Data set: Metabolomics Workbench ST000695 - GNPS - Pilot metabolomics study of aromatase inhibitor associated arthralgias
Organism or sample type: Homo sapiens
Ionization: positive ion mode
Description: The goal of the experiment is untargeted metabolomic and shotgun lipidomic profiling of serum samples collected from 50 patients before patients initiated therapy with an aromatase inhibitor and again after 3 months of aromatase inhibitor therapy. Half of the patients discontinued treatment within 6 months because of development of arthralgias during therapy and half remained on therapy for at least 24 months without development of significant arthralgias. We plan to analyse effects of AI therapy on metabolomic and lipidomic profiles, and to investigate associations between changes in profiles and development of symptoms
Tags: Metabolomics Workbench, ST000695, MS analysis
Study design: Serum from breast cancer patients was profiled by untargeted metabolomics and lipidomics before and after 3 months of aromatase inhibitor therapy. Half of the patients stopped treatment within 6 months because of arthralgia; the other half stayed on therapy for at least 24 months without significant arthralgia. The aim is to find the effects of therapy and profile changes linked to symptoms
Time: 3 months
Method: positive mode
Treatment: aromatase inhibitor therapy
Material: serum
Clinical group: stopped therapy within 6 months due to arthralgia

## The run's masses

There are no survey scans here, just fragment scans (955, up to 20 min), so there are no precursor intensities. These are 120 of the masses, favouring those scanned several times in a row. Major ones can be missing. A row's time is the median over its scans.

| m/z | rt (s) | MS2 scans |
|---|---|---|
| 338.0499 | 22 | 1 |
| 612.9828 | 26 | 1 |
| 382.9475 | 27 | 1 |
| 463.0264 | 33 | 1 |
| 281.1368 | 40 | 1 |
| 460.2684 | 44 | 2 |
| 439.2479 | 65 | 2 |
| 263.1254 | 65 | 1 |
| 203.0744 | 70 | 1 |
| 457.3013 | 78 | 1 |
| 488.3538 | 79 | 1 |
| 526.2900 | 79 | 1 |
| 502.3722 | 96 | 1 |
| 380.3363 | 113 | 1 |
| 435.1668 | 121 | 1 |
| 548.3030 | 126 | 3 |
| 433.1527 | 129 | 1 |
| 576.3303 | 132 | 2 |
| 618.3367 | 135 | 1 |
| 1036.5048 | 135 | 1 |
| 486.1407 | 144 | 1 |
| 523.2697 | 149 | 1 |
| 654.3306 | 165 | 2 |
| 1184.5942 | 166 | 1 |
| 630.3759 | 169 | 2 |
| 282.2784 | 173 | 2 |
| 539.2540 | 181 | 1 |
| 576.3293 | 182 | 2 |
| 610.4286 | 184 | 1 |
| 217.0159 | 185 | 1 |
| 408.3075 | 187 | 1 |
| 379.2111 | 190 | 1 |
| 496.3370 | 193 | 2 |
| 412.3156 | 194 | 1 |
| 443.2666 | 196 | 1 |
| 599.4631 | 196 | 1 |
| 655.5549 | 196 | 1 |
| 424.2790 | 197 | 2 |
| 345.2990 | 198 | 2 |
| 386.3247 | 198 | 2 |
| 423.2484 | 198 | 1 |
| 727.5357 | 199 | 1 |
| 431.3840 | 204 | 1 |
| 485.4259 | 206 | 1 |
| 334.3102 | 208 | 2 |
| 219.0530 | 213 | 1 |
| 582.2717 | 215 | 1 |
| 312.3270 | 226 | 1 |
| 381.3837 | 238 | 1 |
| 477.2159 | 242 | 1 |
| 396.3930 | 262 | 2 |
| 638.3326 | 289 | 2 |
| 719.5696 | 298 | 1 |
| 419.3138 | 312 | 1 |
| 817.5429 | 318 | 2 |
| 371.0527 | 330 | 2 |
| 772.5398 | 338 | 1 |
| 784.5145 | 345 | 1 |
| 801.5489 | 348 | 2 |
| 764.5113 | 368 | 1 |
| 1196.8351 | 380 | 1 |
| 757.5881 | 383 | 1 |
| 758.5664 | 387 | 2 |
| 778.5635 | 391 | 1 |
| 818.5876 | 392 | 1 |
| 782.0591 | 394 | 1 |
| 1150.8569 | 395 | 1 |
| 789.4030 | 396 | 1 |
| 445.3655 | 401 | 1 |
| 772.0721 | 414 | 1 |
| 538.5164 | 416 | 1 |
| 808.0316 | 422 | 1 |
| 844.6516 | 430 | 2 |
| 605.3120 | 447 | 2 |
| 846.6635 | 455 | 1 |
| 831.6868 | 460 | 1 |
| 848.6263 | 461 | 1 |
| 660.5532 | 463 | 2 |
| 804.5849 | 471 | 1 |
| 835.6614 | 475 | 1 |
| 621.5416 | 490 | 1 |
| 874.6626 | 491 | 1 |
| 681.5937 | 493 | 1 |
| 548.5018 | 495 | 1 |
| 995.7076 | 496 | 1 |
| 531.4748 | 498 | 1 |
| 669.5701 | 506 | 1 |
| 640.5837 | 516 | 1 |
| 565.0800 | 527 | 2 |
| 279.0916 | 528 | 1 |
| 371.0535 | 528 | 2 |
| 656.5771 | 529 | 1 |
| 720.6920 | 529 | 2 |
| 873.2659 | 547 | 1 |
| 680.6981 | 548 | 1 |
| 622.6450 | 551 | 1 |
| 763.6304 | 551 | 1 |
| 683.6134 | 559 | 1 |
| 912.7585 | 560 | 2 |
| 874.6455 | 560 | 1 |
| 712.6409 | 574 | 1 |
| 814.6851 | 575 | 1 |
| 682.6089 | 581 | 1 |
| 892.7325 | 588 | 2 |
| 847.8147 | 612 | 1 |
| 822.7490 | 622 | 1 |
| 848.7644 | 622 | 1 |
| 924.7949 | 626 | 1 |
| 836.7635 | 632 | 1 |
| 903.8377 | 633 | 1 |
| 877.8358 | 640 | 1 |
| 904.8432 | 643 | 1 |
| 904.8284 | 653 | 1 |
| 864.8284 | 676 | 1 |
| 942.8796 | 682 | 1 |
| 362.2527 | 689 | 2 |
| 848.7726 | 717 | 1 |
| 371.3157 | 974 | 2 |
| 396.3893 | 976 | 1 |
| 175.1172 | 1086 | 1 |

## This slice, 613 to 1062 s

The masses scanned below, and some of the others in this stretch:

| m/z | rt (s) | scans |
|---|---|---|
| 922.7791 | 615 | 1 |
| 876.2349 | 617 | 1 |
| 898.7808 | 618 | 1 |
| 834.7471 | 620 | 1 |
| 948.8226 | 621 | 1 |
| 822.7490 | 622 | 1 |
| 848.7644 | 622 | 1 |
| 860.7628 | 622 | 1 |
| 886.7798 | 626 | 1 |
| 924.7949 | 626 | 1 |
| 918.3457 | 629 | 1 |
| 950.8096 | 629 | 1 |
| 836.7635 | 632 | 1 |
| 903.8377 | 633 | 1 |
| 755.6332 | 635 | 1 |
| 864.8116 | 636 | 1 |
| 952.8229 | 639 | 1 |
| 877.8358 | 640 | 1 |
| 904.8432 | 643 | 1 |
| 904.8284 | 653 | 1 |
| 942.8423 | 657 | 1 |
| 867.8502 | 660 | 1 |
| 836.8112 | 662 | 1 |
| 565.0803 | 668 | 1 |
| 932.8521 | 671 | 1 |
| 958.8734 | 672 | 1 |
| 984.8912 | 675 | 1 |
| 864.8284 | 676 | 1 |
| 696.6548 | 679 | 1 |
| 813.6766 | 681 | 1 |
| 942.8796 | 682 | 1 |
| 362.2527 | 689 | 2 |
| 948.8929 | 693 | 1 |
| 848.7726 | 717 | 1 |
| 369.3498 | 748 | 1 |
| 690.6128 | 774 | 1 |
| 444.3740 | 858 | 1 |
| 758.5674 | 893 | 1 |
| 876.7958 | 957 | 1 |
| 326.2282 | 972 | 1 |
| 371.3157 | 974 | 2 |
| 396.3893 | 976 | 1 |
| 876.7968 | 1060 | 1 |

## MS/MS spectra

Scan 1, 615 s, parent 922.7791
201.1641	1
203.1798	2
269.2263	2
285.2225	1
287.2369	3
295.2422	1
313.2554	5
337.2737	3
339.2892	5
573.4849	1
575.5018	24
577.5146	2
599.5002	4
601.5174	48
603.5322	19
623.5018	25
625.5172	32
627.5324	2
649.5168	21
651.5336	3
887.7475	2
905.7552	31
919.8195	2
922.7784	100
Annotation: Level 3: TG 56:7 | C59H100O6 | [M+NH4]+.
Peak assignments:
- 203.1798 C15H23+
- 269.2263 C20H29+
- 287.2369 C20H31O+
- 337.2737 C21H37O3+
- 339.2892 C21H39O3+
- 575.5018 C37H67O4+
- 599.5002 C39H67O4+
- 601.5174 C39H69O4+
- 603.5322 C39H71O4+
- 623.5018 C41H67O4+
- 625.5172 C41H69O4+
- 649.5168 C43H69O4+
- 651.5336 C43H71O4+
- 887.7475 C59H99O5+ (loss of H2O + NH3)
- 905.7552 C59H101O6+ (loss of NH3)
- 922.7784 C59H104NO6+ (precursor)

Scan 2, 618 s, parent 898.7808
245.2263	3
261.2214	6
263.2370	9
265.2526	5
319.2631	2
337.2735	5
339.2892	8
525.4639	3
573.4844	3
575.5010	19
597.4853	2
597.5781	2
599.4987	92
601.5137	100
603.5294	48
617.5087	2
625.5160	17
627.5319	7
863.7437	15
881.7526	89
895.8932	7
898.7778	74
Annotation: Precursor ion composition C57H104NO6+; no structure assigned.
Peak assignments:
- 261.2214 C18H29O+
- 263.2370 C18H31O+
- 265.2526 C18H33O+
- 337.2735 C21H37O3+
- 339.2892 C21H39O3+
- 575.5010 C37H67O4+
- 625.5160 C41H69O4+
- 627.5319 C41H71O4+
- 863.7437 C57H99O5+ (loss of H2O + NH3)
- 898.7778 C57H104NO6+ (precursor)

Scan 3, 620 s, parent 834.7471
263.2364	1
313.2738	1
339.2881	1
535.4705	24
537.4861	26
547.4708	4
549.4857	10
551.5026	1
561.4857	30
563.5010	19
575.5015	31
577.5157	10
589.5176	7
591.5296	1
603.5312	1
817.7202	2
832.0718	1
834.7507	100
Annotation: [M+NH4]+ of TG 49:2, C52H96O6 (rule-based lipid annotation).
Peak assignments:
- 535.4705 C34H63O4+
- 537.4861 C34H65O4+
- 547.4708 C35H63O4+
- 549.4857 C35H65O4+
- 561.4857 C36H65O4+
- 563.5010 C36H67O4+
- 575.5015 C37H67O4+
- 577.5157 C37H69O4+
- 589.5176 C38H69O4+
- 834.7507 C52H100NO6+ (precursor)

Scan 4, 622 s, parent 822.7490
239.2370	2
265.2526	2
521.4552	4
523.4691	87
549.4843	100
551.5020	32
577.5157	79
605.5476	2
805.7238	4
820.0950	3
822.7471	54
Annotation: Level 3: TG 48:1 | C51H96O6 | [M+NH4]+.
Peak assignments:
- 521.4552 C33H61O4+
- 523.4691 C33H63O4+
- 549.4843 C35H65O4+
- 551.5020 C35H67O4+
- 577.5157 C37H69O4+
- 822.7471 C51H100NO6+ (precursor)

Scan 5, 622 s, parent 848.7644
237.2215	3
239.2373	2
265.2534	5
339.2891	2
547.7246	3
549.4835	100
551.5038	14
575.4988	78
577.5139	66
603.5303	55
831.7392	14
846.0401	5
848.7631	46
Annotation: triacylglycerol; TG 50:2; C53H98O6; [M+NH4]+.
Peak assignments:
- 265.2534 C18H33O+
- 551.5038 C35H67O4+
- 831.7392 C53H99O6+ (loss of NH3)
- 848.7631 C53H102NO6+ (precursor)

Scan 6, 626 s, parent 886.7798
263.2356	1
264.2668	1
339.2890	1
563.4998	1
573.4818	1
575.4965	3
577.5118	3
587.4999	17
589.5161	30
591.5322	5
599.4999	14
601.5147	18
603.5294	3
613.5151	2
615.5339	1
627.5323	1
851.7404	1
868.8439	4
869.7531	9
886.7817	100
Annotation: Composition C56H104NO6+; not identified further.
Peak assignments:
- 563.4998 C36H67O4+
- 587.4999 C38H67O4+
- 589.5161 C38H69O4+
- 591.5322 C38H71O4+
- 599.4999 C39H67O4+
- 613.5151 C40H69O4+
- 886.7817 C56H104NO6+ (precursor)

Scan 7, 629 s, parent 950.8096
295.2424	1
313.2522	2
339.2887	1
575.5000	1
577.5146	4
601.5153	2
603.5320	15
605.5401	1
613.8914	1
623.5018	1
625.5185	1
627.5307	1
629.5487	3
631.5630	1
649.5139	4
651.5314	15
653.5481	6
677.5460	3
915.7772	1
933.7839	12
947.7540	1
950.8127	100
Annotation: Composition C61H108NO6+; not identified further. Class: Glycerolipids.
Peak assignments:
- 313.2522 C22H33O+
- 339.2887 C21H39O3+
- 575.5000 C37H67O4+
- 601.5153 C39H69O4+
- 603.5320 C39H71O4+
- 623.5018 C41H67O4+
- 625.5185 C41H69O4+
- 627.5307 C41H71O4+
- 629.5487 C41H73O4+
- 631.5630 C41H75O4+
- 651.5314 C43H71O4+
- 653.5481 C43H73O4+
- 677.5460 C45H73O4+
- 915.7772 C61H103O5+ (loss of H2O + NH3)
- 950.8127 C61H108NO6+ (precursor)

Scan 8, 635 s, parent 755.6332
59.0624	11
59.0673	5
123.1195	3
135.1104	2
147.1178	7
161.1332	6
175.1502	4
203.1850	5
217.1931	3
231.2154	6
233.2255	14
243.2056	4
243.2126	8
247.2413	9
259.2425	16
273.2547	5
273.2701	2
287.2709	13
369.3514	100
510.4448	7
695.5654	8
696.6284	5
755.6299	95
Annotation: Small ions: 161.1332 C12H17+, 147.1178 C11H15+.

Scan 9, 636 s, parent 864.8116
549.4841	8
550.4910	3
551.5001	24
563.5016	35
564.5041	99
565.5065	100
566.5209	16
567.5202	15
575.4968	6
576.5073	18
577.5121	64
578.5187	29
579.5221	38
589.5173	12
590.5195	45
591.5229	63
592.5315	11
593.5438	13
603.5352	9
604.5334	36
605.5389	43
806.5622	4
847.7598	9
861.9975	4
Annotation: Ion formula probably C55H107O6+. What was isolated is the M+1 isotope of that ion.

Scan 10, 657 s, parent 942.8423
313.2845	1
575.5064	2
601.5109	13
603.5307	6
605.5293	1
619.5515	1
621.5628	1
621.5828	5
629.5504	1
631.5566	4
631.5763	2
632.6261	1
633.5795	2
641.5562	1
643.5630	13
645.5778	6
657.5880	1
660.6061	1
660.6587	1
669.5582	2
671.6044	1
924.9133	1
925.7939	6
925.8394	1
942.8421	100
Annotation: Composition C60H112NO6+; not identified further. Class: Glycerolipids.
Peak assignments:
- 575.5064 C37H67O4+
- 601.5109 C38H67NO4+•
- 603.5307 C39H71O4+
- 621.5828 C40H77O4+
- 629.5504 C41H73O4+
- 631.5566 C40H73NO4+•
- 633.5795 C41H77O4+
- 643.5630 C42H75O4+
- 645.5778 C42H77O4+
- 942.8421 C60H112NO6+ (precursor)

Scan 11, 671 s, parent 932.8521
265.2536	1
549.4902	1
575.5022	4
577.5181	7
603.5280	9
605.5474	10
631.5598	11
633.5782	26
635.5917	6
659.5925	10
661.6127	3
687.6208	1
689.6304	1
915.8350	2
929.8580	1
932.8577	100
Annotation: Ion formula probably C59H114NO6+.
Peak assignments:
- 575.5022 C37H67O4+
- 577.5181 C37H69O4+
- 605.5474 C39H73O4+
- 633.5782 C41H77O4+
- 661.6127 C43H81O4+
- 915.8350 C59H111O6+ (loss of NH3)
- 932.8577 C59H114NO6+ (precursor)

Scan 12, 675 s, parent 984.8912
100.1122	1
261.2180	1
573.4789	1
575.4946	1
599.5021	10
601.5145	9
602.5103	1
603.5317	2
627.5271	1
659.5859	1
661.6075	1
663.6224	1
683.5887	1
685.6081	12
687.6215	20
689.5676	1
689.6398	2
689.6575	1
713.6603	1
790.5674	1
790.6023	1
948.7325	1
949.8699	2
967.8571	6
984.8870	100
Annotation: Formula only (level 4): ion C63H118NO6+; adduct uncertain.
Peak assignments:
- 599.5021 C39H67O4+
- 603.5317 C39H71O4+
- 689.6398 C45H85O4+
- 984.8870 C63H118NO6+ (precursor)

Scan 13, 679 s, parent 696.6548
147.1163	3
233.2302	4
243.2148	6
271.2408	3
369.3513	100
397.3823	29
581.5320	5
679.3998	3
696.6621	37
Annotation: [M+NH4]+ of C47H82O2: SE 29:1/18:1, CCCCCCCCC=CCCCCCCCC(=O)OC1CCC2(C)C(=CCC3C2CCC2(C)C(C(C)CCC(CC)C(C)C)CCC32)C1, or an isomer much like it. Class: Steroids and steroid derivatives.
Possible structures for C47H82O2 [M+NH4]+ (probability):
- SE 29:1/18:1, CCCCCCCCC=CCCCCCCCC(=O)OC1CCC2(C)C(=CCC3C2CCC2(C)C(C(C)CCC(CC)C(C)C)CCC32)C1, p=0.28
- not listed, p=0.72
Peak assignments:
- 369.3513 C27H45+
- 397.3823 C29H49+
- 581.5320 C40H69O2+
- 696.6621 C47H86NO2+ (precursor)

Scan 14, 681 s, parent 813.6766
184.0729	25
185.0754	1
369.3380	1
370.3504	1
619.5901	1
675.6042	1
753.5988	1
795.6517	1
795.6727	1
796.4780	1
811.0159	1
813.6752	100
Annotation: Level 3: SM 42:2;O2 | C47H93N2O6P | [M+H]+.
Peak assignments:
- 184.0729 C5H15NO4P+
- 813.6752 C47H94N2O6P+ (precursor)

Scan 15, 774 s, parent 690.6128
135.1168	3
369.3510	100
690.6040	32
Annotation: Fragments are those of a cholesteryl ester. Mass fits CE 20:4, C47H76O2, as [M+NH4]+.
Peak assignments:
- 369.3510 C27H45+

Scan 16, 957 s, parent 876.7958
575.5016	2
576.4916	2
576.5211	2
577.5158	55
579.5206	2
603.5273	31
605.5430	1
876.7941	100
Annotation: C55H102O6, seen as [M+NH4]+: TG 52:2. Class: triacylglycerol.
Peak assignments:
- 577.5158 C37H69O4+
- 876.7941 C55H106NO6+ (precursor)

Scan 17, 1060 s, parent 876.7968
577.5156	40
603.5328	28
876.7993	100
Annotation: Ion formula probably C55H106NO6+.
Peak assignments:
- 577.5156 C37H69O4+
- 603.5328 C39H71O4+
- 876.7993 C55H106NO6+ (precursor)

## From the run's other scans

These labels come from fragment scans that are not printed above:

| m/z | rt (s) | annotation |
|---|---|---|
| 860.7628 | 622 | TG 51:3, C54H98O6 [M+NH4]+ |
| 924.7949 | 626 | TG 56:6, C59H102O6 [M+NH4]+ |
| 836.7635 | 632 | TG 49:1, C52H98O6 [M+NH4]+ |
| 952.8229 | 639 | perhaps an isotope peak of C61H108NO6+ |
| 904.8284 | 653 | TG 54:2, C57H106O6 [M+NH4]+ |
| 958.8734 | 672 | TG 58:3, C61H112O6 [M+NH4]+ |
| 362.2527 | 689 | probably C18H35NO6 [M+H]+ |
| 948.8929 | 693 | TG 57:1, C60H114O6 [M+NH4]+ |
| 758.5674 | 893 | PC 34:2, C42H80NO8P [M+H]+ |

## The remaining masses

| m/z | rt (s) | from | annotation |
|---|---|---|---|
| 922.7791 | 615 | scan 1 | TG 56:7, C59H100O6 [M+NH4]+ |
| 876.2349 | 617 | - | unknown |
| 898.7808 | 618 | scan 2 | C57H104NO6+ |
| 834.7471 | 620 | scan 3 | TG 49:2, C52H96O6 [M+NH4]+ |
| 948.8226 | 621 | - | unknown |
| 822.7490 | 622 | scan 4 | TG 48:1, C51H96O6 [M+NH4]+ |
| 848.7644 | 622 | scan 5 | TG 50:2, C53H98O6 [M+NH4]+ |
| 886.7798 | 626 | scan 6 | C56H104NO6+ |
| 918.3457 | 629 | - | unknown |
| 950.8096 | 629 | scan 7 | C61H108NO6+ |
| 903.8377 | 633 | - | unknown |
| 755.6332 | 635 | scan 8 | unknown |
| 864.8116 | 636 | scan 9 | perhaps an isotope peak of C55H107O6+ |
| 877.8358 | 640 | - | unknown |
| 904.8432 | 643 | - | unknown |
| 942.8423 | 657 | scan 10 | C60H112NO6+ |
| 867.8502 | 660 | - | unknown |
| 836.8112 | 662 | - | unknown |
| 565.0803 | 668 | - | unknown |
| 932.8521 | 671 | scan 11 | tentatively C59H114NO6+ |
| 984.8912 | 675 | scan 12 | C63H118NO6+ |
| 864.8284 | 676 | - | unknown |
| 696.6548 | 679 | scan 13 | SE 29:1/18:1 or an isomer, C47H82O2 [M+NH4]+ |
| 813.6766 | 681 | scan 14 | SM 42:2;O2, C47H93N2O6P [M+H]+ |
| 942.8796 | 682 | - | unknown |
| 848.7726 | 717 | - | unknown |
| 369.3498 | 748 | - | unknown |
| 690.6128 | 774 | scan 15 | CE 20:4, C47H76O2 [M+NH4]+ |
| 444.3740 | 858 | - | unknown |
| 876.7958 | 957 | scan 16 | putatively TG 52:2, C55H102O6 [M+NH4]+ |
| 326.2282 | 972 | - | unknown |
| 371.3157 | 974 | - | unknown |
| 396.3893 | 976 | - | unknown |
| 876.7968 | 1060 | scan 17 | tentatively C55H106NO6+ |